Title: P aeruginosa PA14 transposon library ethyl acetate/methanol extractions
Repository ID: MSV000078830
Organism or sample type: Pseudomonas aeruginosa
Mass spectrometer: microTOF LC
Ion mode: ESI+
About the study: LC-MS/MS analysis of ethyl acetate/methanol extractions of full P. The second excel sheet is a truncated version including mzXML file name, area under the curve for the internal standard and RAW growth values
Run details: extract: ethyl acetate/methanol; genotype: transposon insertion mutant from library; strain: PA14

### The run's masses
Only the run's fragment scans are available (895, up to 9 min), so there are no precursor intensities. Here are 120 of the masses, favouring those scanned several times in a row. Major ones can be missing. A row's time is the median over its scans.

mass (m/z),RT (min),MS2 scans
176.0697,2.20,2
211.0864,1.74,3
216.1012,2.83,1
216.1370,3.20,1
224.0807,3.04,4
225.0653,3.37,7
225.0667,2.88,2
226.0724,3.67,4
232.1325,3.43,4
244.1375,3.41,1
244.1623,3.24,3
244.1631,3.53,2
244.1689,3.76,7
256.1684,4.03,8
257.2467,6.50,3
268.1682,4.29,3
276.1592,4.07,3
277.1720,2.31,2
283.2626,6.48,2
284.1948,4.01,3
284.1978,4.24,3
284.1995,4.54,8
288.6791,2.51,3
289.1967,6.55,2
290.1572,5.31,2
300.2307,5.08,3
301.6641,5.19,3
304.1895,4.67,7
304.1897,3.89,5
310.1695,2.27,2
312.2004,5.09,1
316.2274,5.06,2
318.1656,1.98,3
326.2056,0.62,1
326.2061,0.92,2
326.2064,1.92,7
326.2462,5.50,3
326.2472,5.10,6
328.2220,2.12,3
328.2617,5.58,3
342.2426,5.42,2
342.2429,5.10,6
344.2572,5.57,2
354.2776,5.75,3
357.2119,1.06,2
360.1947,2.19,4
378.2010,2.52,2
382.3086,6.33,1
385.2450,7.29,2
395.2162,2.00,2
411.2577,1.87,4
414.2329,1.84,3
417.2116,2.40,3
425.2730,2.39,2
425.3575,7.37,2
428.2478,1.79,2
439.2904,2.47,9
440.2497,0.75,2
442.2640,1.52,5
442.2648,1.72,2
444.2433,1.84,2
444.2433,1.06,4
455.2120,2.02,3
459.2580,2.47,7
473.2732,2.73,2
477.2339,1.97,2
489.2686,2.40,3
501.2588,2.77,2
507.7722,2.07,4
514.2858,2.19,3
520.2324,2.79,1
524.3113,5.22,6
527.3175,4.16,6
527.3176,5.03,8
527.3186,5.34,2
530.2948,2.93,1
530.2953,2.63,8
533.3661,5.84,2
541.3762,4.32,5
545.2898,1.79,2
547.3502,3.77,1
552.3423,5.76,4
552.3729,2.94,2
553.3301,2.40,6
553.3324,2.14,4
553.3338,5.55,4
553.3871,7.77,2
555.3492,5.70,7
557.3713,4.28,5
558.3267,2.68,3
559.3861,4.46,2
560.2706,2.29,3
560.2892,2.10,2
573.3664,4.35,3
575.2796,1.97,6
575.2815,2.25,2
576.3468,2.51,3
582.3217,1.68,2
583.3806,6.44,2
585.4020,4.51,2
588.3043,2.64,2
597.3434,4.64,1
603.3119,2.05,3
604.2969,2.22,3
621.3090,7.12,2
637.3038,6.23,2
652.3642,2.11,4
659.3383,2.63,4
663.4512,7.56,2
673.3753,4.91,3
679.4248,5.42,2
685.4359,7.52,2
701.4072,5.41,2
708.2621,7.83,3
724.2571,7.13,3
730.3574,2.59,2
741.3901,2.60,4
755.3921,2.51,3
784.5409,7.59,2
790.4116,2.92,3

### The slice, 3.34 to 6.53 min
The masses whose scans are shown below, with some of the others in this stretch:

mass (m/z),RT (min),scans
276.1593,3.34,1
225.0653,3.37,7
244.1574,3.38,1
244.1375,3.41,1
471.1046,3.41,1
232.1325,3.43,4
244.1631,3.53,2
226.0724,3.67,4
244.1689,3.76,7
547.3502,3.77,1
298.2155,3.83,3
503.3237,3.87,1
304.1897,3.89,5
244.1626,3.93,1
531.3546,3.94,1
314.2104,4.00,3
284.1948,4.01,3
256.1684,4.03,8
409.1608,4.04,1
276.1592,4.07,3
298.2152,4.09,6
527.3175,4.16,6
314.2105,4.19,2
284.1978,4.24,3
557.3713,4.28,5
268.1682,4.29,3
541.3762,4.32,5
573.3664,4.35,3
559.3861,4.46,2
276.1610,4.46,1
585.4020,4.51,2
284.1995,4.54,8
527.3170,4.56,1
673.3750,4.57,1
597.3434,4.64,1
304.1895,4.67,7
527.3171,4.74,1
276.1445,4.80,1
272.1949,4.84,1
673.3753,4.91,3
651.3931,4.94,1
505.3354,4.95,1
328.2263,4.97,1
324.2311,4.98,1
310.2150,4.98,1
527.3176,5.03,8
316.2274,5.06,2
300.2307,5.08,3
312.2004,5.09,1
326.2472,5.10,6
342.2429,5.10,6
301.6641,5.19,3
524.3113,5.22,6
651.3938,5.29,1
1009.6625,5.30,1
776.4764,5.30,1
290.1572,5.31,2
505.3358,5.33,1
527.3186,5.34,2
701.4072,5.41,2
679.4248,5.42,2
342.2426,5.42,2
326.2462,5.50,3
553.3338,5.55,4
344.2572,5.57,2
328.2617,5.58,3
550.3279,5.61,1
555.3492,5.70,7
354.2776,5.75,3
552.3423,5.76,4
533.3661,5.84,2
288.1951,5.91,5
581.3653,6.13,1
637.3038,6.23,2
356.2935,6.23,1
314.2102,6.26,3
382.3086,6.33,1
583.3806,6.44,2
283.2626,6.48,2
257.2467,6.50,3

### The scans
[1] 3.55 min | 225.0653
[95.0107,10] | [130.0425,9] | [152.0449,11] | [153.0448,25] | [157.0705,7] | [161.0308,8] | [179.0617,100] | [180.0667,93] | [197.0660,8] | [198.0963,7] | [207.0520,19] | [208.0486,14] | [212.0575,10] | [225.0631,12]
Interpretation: Tentatively phenazine-1-carboxylic acid, O=C(O)c1cccc2nc3ccccc3nc12 (C13H8N2O2, [M+H]+). Likely class: Diazanaphthalenes.
Fragment ions: 179.0617 C12H7N2+ loss of CH2O2
Candidates for C13H8N2O2 [M+H]+, with the chance of each: phenazine-1-carboxylic acid, O=C(O)c1cccc2nc3ccccc3nc12: 55% | other: 45%

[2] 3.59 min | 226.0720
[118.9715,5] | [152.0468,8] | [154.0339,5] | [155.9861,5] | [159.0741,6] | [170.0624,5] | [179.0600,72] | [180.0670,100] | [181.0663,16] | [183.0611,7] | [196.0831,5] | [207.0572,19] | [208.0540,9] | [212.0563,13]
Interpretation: Tentatively phenazine-1-carboxylic acid, O=C(O)c1cccc2nc3ccccc3nc12 or a related isomer (C13H8N2O2, [M+H]+). What was isolated is the M+1 isotope of that ion.

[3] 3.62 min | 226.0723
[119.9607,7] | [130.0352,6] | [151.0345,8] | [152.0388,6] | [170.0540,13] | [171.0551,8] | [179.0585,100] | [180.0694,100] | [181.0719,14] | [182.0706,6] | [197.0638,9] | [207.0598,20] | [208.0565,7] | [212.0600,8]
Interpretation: Tentatively phenazine-1-carboxylic acid, O=C(O)c1cccc2nc3ccccc3nc12 (C13H8N2O2, [M+H]+). What was isolated is the M+1 isotope of that ion.

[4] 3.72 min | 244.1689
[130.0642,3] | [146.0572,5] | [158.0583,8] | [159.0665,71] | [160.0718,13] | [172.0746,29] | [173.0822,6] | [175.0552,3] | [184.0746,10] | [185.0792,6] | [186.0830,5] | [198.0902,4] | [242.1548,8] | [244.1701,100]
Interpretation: Tentative composition C16H22NO+. A better scan would help confirm this.
Fragment ions: 130.0642 C9H8N+ | 158.0583 C10H8NO+ loss of C6H14 | 172.0746 C11H10NO+ loss of C5H12 | 244.1701 precursor

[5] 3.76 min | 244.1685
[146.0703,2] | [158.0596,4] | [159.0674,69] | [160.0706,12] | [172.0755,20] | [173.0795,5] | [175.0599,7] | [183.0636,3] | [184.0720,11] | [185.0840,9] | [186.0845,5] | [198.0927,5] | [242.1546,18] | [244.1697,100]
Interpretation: [M+H]+ of C16H21NO, probably HHQ, CCCCCCCc1cc(=O)c2ccccc2[nH]1. Likely class: Quinolines and derivatives.
Fragment ions: 158.0596 C10H8NO+ (*Cc1cc(=O)c2ccccc2[nH]1) | 172.0755 C11H10NO+ (*CCc1cc(=O)c2ccccc2[nH]1) | 244.1697 precursor
Candidates for C16H21NO [M+H]+, with the chance of each: HHQ, CCCCCCCc1cc(=O)c2ccccc2[nH]1: 85% | other: 15%

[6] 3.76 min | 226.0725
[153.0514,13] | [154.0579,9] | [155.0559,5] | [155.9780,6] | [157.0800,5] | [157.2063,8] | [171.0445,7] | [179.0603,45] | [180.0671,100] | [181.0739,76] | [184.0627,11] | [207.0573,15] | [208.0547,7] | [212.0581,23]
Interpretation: Tentatively phenazine-1-carboxylic acid, O=C(O)c1cccc2nc3ccccc3nc12 (C13H8N2O2, [M+H]+). What was isolated is the M+1 isotope of that ion.

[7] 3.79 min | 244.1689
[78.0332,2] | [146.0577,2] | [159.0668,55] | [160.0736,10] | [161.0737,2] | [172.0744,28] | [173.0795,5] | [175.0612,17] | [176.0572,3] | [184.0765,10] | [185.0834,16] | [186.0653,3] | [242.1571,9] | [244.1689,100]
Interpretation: [M+H]+ of C16H21NO, probably HHQ, CCCCCCCc1cc(=O)c2ccccc2[nH]1. Likely class: Quinolines and derivatives.
Fragment ions: 172.0744 C11H10NO+ (*CCc1cc(=O)c2ccccc2[nH]1) | 244.1689 precursor
Candidates for C16H21NO [M+H]+, with the chance of each: HHQ, CCCCCCCc1cc(=O)c2ccccc2[nH]1: 85% | other: 15%

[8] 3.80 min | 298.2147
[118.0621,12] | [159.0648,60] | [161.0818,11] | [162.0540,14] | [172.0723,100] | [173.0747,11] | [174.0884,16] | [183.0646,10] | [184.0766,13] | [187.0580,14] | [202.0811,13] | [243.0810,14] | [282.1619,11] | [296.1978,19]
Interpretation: The ion is C20H28NO+. A better scan would help confirm this.

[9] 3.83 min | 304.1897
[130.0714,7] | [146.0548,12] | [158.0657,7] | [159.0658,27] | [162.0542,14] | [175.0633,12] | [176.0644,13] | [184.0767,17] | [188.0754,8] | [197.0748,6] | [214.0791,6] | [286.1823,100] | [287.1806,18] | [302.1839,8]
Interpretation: Tentative composition C18H26NO3+. A better scan would help confirm this.
Fragment ions: 162.0542 C9H8NO2+ | 286.1823 C18H24NO2+ loss of H2O

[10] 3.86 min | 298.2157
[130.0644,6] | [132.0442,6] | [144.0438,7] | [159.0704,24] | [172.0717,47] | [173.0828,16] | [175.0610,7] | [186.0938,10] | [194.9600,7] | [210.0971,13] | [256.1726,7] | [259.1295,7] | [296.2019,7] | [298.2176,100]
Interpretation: C20H28NO+; most likely C20H27NO as [M+H]+. No structure assigned.

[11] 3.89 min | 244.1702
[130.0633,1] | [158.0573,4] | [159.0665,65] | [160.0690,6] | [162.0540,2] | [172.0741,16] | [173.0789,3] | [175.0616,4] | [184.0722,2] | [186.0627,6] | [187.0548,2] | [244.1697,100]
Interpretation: [M+H]+ of C16H21NO, probably HHQ, CCCCCCCc1cc(=O)c2ccccc2[nH]1. Likely class: Quinolines and derivatives.
Fragment ions: 172.0741 C11H10NO+ (*CCc1cc(=O)c2ccccc2[nH]1) | 244.1697 precursor
Candidates for C16H21NO [M+H]+, with the chance of each: HHQ, CCCCCCCc1cc(=O)c2ccccc2[nH]1: 84% | other: 16%

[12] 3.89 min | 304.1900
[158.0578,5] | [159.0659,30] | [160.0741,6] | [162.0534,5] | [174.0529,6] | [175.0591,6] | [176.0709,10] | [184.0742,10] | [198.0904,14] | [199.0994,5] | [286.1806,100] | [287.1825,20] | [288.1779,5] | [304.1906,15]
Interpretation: Tentative composition C18H26NO3+.
Fragment ions: 160.0741 C10H10NO+ | 162.0534 C9H8NO2+ | 174.0529 C10H8NO2+ | 176.0709 C10H10NO2+ | 286.1806 C18H24NO2+ loss of H2O | 304.1906 precursor

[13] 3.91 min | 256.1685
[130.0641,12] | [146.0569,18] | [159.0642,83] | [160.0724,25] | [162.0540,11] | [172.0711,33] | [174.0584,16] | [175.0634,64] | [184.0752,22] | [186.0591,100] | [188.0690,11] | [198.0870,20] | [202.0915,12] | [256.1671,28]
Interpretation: Tentative composition C17H22NO+. A better scan would help confirm this. Some main peaks are unassigned, so the spectrum may be mixed.

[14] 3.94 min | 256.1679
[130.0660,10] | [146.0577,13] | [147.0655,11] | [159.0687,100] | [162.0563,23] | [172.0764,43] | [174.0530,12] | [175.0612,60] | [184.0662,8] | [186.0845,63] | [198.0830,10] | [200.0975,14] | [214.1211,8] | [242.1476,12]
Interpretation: Tentative composition C17H22NO+. Some main peaks are unassigned, so the spectrum may be mixed.

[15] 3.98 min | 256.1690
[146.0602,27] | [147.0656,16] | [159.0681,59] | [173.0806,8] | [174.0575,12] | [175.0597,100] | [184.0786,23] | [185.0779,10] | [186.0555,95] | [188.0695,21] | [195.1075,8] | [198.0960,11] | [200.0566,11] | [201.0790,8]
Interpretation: Tentative composition C17H22NO+. A better scan would help confirm this. Some main peaks are unassigned, so the spectrum may be mixed.

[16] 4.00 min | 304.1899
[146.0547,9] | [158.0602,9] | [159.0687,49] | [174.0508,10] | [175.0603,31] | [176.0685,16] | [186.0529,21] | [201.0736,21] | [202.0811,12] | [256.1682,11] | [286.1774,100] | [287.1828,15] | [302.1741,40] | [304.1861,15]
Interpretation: Tentative composition C18H26NO3+.
Fragment ions: 158.0602 C10H8NO+ | 176.0685 C10H10NO2+ | 256.1682 C17H22NO+ loss of CH4O2 | 286.1774 C18H24NO2+ loss of H2O

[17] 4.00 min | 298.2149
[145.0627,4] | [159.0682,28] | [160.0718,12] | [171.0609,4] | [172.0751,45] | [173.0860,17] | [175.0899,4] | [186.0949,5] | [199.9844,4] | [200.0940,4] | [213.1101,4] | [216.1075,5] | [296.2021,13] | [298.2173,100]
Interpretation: C20H28NO+; most likely C20H27NO as [M+H]+. No structure assigned. A better scan would help confirm this.
Fragment ions: 172.0751 C11H10NO+ | 298.2173 precursor
Candidates for C20H27NO [M+H]+, with the chance of each: 2-undec-3-enyl-1H-quinolin-4-one, CCCCCCCC=CCCc1cc(=O)c2ccccc2[nH]1: 17% | 2-[(Z)-undec-4-enyl]-1H-quinolin-4-one, CCCCCCC=CCCCc1cc(=O)c2ccccc2[nH]1: 5% | 3-ethyl-2-non-1-enyl-1H-quinolin-4-one, CCCCCCCC=Cc1[nH]c2ccccc2c(=O)c1CC: 5% | other: 73%

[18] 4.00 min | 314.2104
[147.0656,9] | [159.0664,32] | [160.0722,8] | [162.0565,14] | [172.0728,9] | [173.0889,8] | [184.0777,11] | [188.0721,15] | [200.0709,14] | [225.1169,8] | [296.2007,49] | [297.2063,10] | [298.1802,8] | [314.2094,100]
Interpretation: Tentative composition C20H28NO2+.
Fragment ions: 162.0565 C9H8NO2+ | 184.0777 C12H10NO+ | 188.0721 C11H10NO2+ | 200.0709 C12H10NO2+ | 296.2007 C20H26NO+ loss of H2O | 298.1802 C19H24NO2+ loss of CH4 | 314.2094 precursor
Candidates for C20H27NO2 [M+H]+, with the chance of each: 3-ethyl-2-[(E)-1-hydroxynon-2-enyl]-1H-quinolin-4-one, CCCCCCC=CC(O)c1[nH]c2ccccc2c(=O)c1CC: 4% | CCCCCC(O)C=CCCCc1cc(=O)c2ccccc2[nH]1 (in silico): 3% | 2-(10-oxoundecyl)-1H-quinolin-4-one, CC(=O)CCCCCCCCCc1cc(=O)c2ccccc2[nH]1: 3% | other: 90%

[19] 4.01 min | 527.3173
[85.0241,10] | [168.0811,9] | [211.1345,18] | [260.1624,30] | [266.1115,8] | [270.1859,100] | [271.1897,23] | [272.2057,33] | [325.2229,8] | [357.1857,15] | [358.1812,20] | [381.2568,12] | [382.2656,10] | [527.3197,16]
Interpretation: Tentative composition C26H48NaO9+. A better scan would help confirm this. Some main peaks are unassigned, so the spectrum may be mixed.

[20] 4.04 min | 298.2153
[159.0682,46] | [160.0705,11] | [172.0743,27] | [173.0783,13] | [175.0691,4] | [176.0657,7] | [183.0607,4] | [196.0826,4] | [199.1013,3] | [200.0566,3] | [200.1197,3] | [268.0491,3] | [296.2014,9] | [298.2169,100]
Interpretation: Tentative composition C20H28NO+. A better scan would help confirm this.
Fragment ions: 172.0743 C11H10NO+ | 298.2169 precursor

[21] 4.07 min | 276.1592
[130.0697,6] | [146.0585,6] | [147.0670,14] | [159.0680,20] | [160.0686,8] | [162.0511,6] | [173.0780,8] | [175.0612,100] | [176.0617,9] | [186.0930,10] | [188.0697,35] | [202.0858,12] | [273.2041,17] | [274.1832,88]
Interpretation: C16H22NO3+; most likely C16H21NO3 as [M+H]+. No structure assigned. Likely class: Quinolines and derivatives.
Fragment ions: 146.0585 C9H8NO+ | 186.0930 C12H12NO+ loss of C4H10O2 | 188.0697 C11H10NO2+ loss of C5H12O | 202.0858 C12H12NO2+ loss of C4H10O
Candidates, with the chance of each: 2-heptyl-1,3-dihydroxyquinolin-4-one, CCCCCCCc1c(O)c(=O)c2ccccc2n1O as [M+H]+: 14% | 1-hydroxy-2-(7-hydroxyheptyl)quinolin-1-ium-4-ol, OCCCCCCCc1cc(O)c2ccccc2[n+]1O as [M+H]+: 11% | 3-hydroxy-2-(7-hydroxyheptyl)-1H-quinolin-4-one, OCCCCCCCc1nc2ccccc2c(O)c1O as [M+H]+ (in silico): 11% | other: 64%

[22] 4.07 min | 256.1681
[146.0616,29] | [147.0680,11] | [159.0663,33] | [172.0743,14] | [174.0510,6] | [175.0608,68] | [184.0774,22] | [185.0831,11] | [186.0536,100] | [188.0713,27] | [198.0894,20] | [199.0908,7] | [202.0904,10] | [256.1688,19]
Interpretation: The ion is C17H22NO+. Possibly formed in the source. Some main peaks are unassigned, so the spectrum may be mixed.

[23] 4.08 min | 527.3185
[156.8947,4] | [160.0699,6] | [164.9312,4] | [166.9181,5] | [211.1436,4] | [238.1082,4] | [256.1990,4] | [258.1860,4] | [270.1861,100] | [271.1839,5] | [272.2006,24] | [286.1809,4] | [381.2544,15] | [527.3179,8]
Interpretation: Tentative composition C26H48NaO9+. Some main peaks are unassigned, so the spectrum may be mixed.

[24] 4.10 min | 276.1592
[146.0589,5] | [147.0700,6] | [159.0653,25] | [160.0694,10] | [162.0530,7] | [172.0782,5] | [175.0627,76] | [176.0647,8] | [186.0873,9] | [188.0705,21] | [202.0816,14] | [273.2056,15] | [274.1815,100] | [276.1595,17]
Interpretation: The ion is C16H22NO3+. Some main peaks are unassigned, so the spectrum may be mixed.

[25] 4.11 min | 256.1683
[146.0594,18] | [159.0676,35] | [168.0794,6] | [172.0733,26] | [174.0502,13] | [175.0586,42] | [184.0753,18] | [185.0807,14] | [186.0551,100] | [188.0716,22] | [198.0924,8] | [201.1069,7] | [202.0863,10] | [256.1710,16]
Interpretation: Tentative composition C17H22NO+. Possibly formed in the source. Some main peaks are unassigned, so the spectrum may be mixed.

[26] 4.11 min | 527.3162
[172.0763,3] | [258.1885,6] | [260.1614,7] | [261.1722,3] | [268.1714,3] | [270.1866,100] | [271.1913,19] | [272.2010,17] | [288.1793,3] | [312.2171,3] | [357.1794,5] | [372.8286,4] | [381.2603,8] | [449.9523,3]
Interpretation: Tentative composition C26H48NaO9+. Some main peaks are unassigned, so the spectrum may be mixed.

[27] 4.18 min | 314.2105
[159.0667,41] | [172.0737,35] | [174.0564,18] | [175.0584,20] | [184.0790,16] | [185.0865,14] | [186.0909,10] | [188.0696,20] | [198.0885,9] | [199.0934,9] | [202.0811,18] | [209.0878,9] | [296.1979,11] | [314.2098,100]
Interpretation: C20H28NO2+; most likely C20H27NO2 as [M+H]+. No structure assigned.

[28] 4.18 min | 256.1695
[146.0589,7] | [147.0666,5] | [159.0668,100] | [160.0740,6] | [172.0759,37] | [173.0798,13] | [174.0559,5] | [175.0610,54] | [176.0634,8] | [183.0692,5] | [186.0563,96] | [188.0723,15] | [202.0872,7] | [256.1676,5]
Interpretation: Tentative composition C17H22NO+. A better scan would help confirm this. Some main peaks are unassigned, so the spectrum may be mixed.

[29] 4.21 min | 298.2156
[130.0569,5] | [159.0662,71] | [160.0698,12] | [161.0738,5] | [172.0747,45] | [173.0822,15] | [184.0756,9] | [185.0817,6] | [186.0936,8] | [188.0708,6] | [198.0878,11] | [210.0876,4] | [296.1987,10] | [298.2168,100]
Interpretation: Tentatively CCCCCCCCC=CCc1cc(=O)c2ccccc2[nH]1 or a related isomer (C20H27NO, [M+H]+). Likely class: Quinolines and derivatives.
Fragment ions: 172.0747 C11H10NO+ | 184.0756 C12H10NO+ | 298.2168 precursor

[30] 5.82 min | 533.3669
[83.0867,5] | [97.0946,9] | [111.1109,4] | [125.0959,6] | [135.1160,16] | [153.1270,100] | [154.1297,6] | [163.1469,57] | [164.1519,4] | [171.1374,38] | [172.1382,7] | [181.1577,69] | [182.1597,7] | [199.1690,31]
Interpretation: Tentatively CCCCCCCCCC(CC(=O)OC(CCCCCCC)CC(=O)O)OC1OC(C)C(O)C(O)C1O or a related isomer (C28H52O9, [M+H]+). Likely class: Fatty Acyls.
Fragment ions: 83.0867 C6H11+ | 125.0959 C8H13O+ | 135.1160 C10H15+ | 153.1270 C10H17O+ | 163.1469 C12H19+ | 171.1374 C10H19O2+ | 181.1577 C12H21O+ | 199.1690 C12H23O2+
Candidates for C28H52O9 [M+H]+, with the chance of each: CCCCCCCCCC(CC(=O)OC(CCCCCCC)CC(=O)O)OC1OC(C)C(O)C(O)C1O: 26% | CCCCCCCCCC(CC(=O)O)OC(=O)CC(CCCCCCC)OC1OC(C)C(O)C(O)C1O: 18% | other: 56%

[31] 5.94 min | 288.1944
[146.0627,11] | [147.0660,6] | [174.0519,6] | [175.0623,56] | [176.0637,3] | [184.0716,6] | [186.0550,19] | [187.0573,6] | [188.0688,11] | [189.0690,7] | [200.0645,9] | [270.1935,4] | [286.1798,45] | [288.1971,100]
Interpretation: The ion is C18H26NO2+.

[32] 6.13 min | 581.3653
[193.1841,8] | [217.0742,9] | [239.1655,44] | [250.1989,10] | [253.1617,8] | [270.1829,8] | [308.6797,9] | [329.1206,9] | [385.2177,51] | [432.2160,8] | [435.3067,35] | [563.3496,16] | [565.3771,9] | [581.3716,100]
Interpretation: C30H54NaO9+; most likely C30H54O9 as [M+Na]+. No structure assigned. Likely class: Fatty Acyls. A better scan would help confirm this.
Fragment ions: 239.1655 C14H23O3+ | 253.1617 C11H25O6+ | 435.3067 C24H44NaO5+ | 563.3496 C30H52NaO8+ loss of H2O | 581.3716 precursor
Candidates for C30H54O9 [M+Na]+, with the chance of each: CCCCCCCC=CC(CC(=O)O)OC(=O)CC(CCCCCCCCC)OC1OC(C)C(O)C(O)C1O (in silico): 12% | CCCCCCC=CCCCC(CC(=O)OC(CCCCCCC)CC(=O)O)OC1OC(C)C(O)C(O)C1O: 5% | other: 83%

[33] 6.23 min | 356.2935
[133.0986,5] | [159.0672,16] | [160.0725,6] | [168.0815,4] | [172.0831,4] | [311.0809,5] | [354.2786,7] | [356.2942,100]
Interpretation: Tentative composition C24H38NO+. A better scan would help confirm this.

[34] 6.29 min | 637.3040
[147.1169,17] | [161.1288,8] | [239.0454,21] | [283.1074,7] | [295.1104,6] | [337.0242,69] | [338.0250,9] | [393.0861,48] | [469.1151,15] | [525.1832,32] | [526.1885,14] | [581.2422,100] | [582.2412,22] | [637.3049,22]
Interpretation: Tentative composition C33H51O8P2+.
Fragment ions: 147.1169 C11H15+ | 283.1074 C14H20O4P+ | 393.0861 C15H23O8P2+ | 469.1151 C21H27O8P2+ | 525.1832 C25H35O8P2+ | 581.2422 C29H43O8P2+ loss of C4H8 | 637.3049 precursor
Candidates for C33H50O8P2 [M+H]+, with the chance of each: CC(C)(C)c1ccc(OP2(=O)OCC3(CO2)COP(=O)(Oc2ccc(C(C)(C)C)cc2C(C)(C)C)OC3)c(C(C)(C)C)c1: 47% | other: 53%

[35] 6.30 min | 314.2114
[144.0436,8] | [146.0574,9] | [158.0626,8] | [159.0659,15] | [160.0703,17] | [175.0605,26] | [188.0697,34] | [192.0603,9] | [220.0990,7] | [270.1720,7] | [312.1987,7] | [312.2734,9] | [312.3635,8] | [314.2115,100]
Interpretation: C20H28NO2+; most likely C20H27NO2 as [M+H]+. No structure assigned.

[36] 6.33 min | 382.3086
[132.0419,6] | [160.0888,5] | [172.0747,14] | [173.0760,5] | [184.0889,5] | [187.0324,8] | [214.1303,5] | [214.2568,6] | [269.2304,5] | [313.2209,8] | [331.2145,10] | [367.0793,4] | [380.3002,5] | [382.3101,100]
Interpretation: Tentative composition C26H40NO+. A better scan would help confirm this.

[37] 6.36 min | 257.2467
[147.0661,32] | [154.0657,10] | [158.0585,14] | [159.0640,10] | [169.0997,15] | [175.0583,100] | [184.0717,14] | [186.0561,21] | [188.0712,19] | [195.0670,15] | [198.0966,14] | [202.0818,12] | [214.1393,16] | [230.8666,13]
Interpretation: Tentative composition C16H33O2+. A better scan would help confirm this. Some main peaks are unassigned, so the spectrum may be mixed.

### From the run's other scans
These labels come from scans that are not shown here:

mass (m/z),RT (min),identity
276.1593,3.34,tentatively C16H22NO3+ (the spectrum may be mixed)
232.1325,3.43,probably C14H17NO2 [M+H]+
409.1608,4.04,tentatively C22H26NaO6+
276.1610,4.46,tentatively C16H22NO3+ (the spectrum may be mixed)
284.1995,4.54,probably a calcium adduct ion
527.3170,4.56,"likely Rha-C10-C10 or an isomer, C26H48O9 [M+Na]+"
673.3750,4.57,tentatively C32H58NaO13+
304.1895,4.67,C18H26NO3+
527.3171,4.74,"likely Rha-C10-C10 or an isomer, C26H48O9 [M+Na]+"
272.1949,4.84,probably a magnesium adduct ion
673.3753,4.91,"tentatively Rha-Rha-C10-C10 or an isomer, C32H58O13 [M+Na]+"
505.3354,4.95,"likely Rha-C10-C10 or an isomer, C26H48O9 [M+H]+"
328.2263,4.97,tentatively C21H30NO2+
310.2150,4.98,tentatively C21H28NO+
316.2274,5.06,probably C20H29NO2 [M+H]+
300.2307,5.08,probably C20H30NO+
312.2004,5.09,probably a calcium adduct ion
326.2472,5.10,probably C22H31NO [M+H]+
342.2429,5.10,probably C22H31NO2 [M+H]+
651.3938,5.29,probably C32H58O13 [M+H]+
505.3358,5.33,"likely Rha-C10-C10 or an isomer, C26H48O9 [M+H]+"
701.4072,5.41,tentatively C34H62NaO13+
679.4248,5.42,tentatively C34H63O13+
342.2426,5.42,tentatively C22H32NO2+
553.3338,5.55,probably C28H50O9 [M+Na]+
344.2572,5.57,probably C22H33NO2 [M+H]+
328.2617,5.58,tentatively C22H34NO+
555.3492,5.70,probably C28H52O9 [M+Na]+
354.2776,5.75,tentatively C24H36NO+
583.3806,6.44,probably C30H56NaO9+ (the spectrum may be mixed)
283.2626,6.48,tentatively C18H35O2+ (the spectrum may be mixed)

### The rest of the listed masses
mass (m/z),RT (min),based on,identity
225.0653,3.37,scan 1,"tentatively phenazine-1-carboxylic acid, C13H8N2O2 [M+H]+"
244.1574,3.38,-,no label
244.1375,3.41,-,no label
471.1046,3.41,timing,probably [2M+Na]+ of the molecule that gives 225.0653 (tentatively phenazine-1-carboxylic acid)
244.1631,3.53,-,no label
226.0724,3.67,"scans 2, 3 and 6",perhaps an isotope peak of C13H9N2O2+
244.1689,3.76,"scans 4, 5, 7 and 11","likely HHQ, C16H21NO [M+H]+"
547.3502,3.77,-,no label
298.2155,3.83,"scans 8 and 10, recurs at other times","probably C20H27NO [M+H]+ (perhaps background, or a peak's tail)"
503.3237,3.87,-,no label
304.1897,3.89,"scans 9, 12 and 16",tentatively C18H26NO3+
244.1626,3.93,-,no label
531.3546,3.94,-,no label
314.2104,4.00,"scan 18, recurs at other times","tentatively C20H28NO2+ (perhaps background, or a peak's tail)"
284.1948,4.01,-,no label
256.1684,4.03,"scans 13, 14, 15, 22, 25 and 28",tentatively C17H22NO+ (the spectrum may be mixed)
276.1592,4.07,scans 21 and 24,probably C16H21NO3 [M+H]+
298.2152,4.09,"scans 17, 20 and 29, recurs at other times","tentatively CCCCCCCCC=CCc1cc(=O)c2ccccc2[nH]1 or an isomer, C20H27NO [M+H]+ (perhaps background, or a peak's tail)"
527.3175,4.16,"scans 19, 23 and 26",tentatively C26H48NaO9+ (the spectrum may be mixed)
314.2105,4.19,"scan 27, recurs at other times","probably C20H27NO2 [M+H]+ (perhaps background, or a peak's tail)"
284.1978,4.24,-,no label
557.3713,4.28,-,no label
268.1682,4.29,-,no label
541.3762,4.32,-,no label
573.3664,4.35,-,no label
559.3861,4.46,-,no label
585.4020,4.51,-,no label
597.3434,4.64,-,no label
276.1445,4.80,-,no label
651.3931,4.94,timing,probably [M+H]+ of the molecule that gives 673.3753 (tentatively Rha-Rha-C10-C10 or an isomer)
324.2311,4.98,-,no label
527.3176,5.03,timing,probably [M+Na]+ of the molecule that gives 505.3354 (likely Rha-C10-C10 or an isomer)
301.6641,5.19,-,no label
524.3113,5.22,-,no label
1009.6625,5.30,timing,probably [2M+H]+ of the molecule that gives 505.3358 (likely Rha-C10-C10 or an isomer)
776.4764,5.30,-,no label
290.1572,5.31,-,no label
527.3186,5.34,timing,probably [M+Na]+ of the molecule that gives 505.3358 (likely Rha-C10-C10 or an isomer)
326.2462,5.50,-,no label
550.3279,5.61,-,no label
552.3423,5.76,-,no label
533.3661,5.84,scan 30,"tentatively CCCCCCCCCC(CC(=O)OC(CCCCCCC)CC(=O)O)OC1OC(C)C(O)C(O)C1O or an isomer, C28H52O9 [M+H]+"
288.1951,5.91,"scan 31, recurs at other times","probably C18H26NO2+ (perhaps background, or a peak's tail)"
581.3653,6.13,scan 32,probably C30H54O9 [M+Na]+
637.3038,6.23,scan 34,tentatively C33H51O8P2+
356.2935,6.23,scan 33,tentatively C24H38NO+
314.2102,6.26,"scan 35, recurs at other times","probably C20H27NO2 [M+H]+ (perhaps background, or a peak's tail)"
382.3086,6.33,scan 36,tentatively C26H40NO+
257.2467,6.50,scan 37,tentatively C16H33O2+ (the spectrum may be mixed)

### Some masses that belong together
- At 3.37 min, 2 masses probably come from one molecule, tentatively phenazine-1-carboxylic acid (C13H8N2O2): 225.0653 [M+H]+ and 471.1046 [2M+Na]+.
- At 4.91 min, 2 masses probably come from one molecule, tentatively Rha-Rha-C10-C10 or an isomer (C32H58O13): 673.3753 [M+Na]+ and 651.3931 [M+H]+.
- At 4.95 min, 2 masses probably come from one molecule, likely Rha-C10-C10 or an isomer (C26H48O9): 505.3354 [M+H]+ and 527.3176 [M+Na]+.
- At 5.33 min, 3 masses probably come from one molecule, likely Rha-C10-C10 or an isomer (C26H48O9): 505.3358 [M+H]+, 527.3186 [M+Na]+ and 1009.6625 [2M+H]+.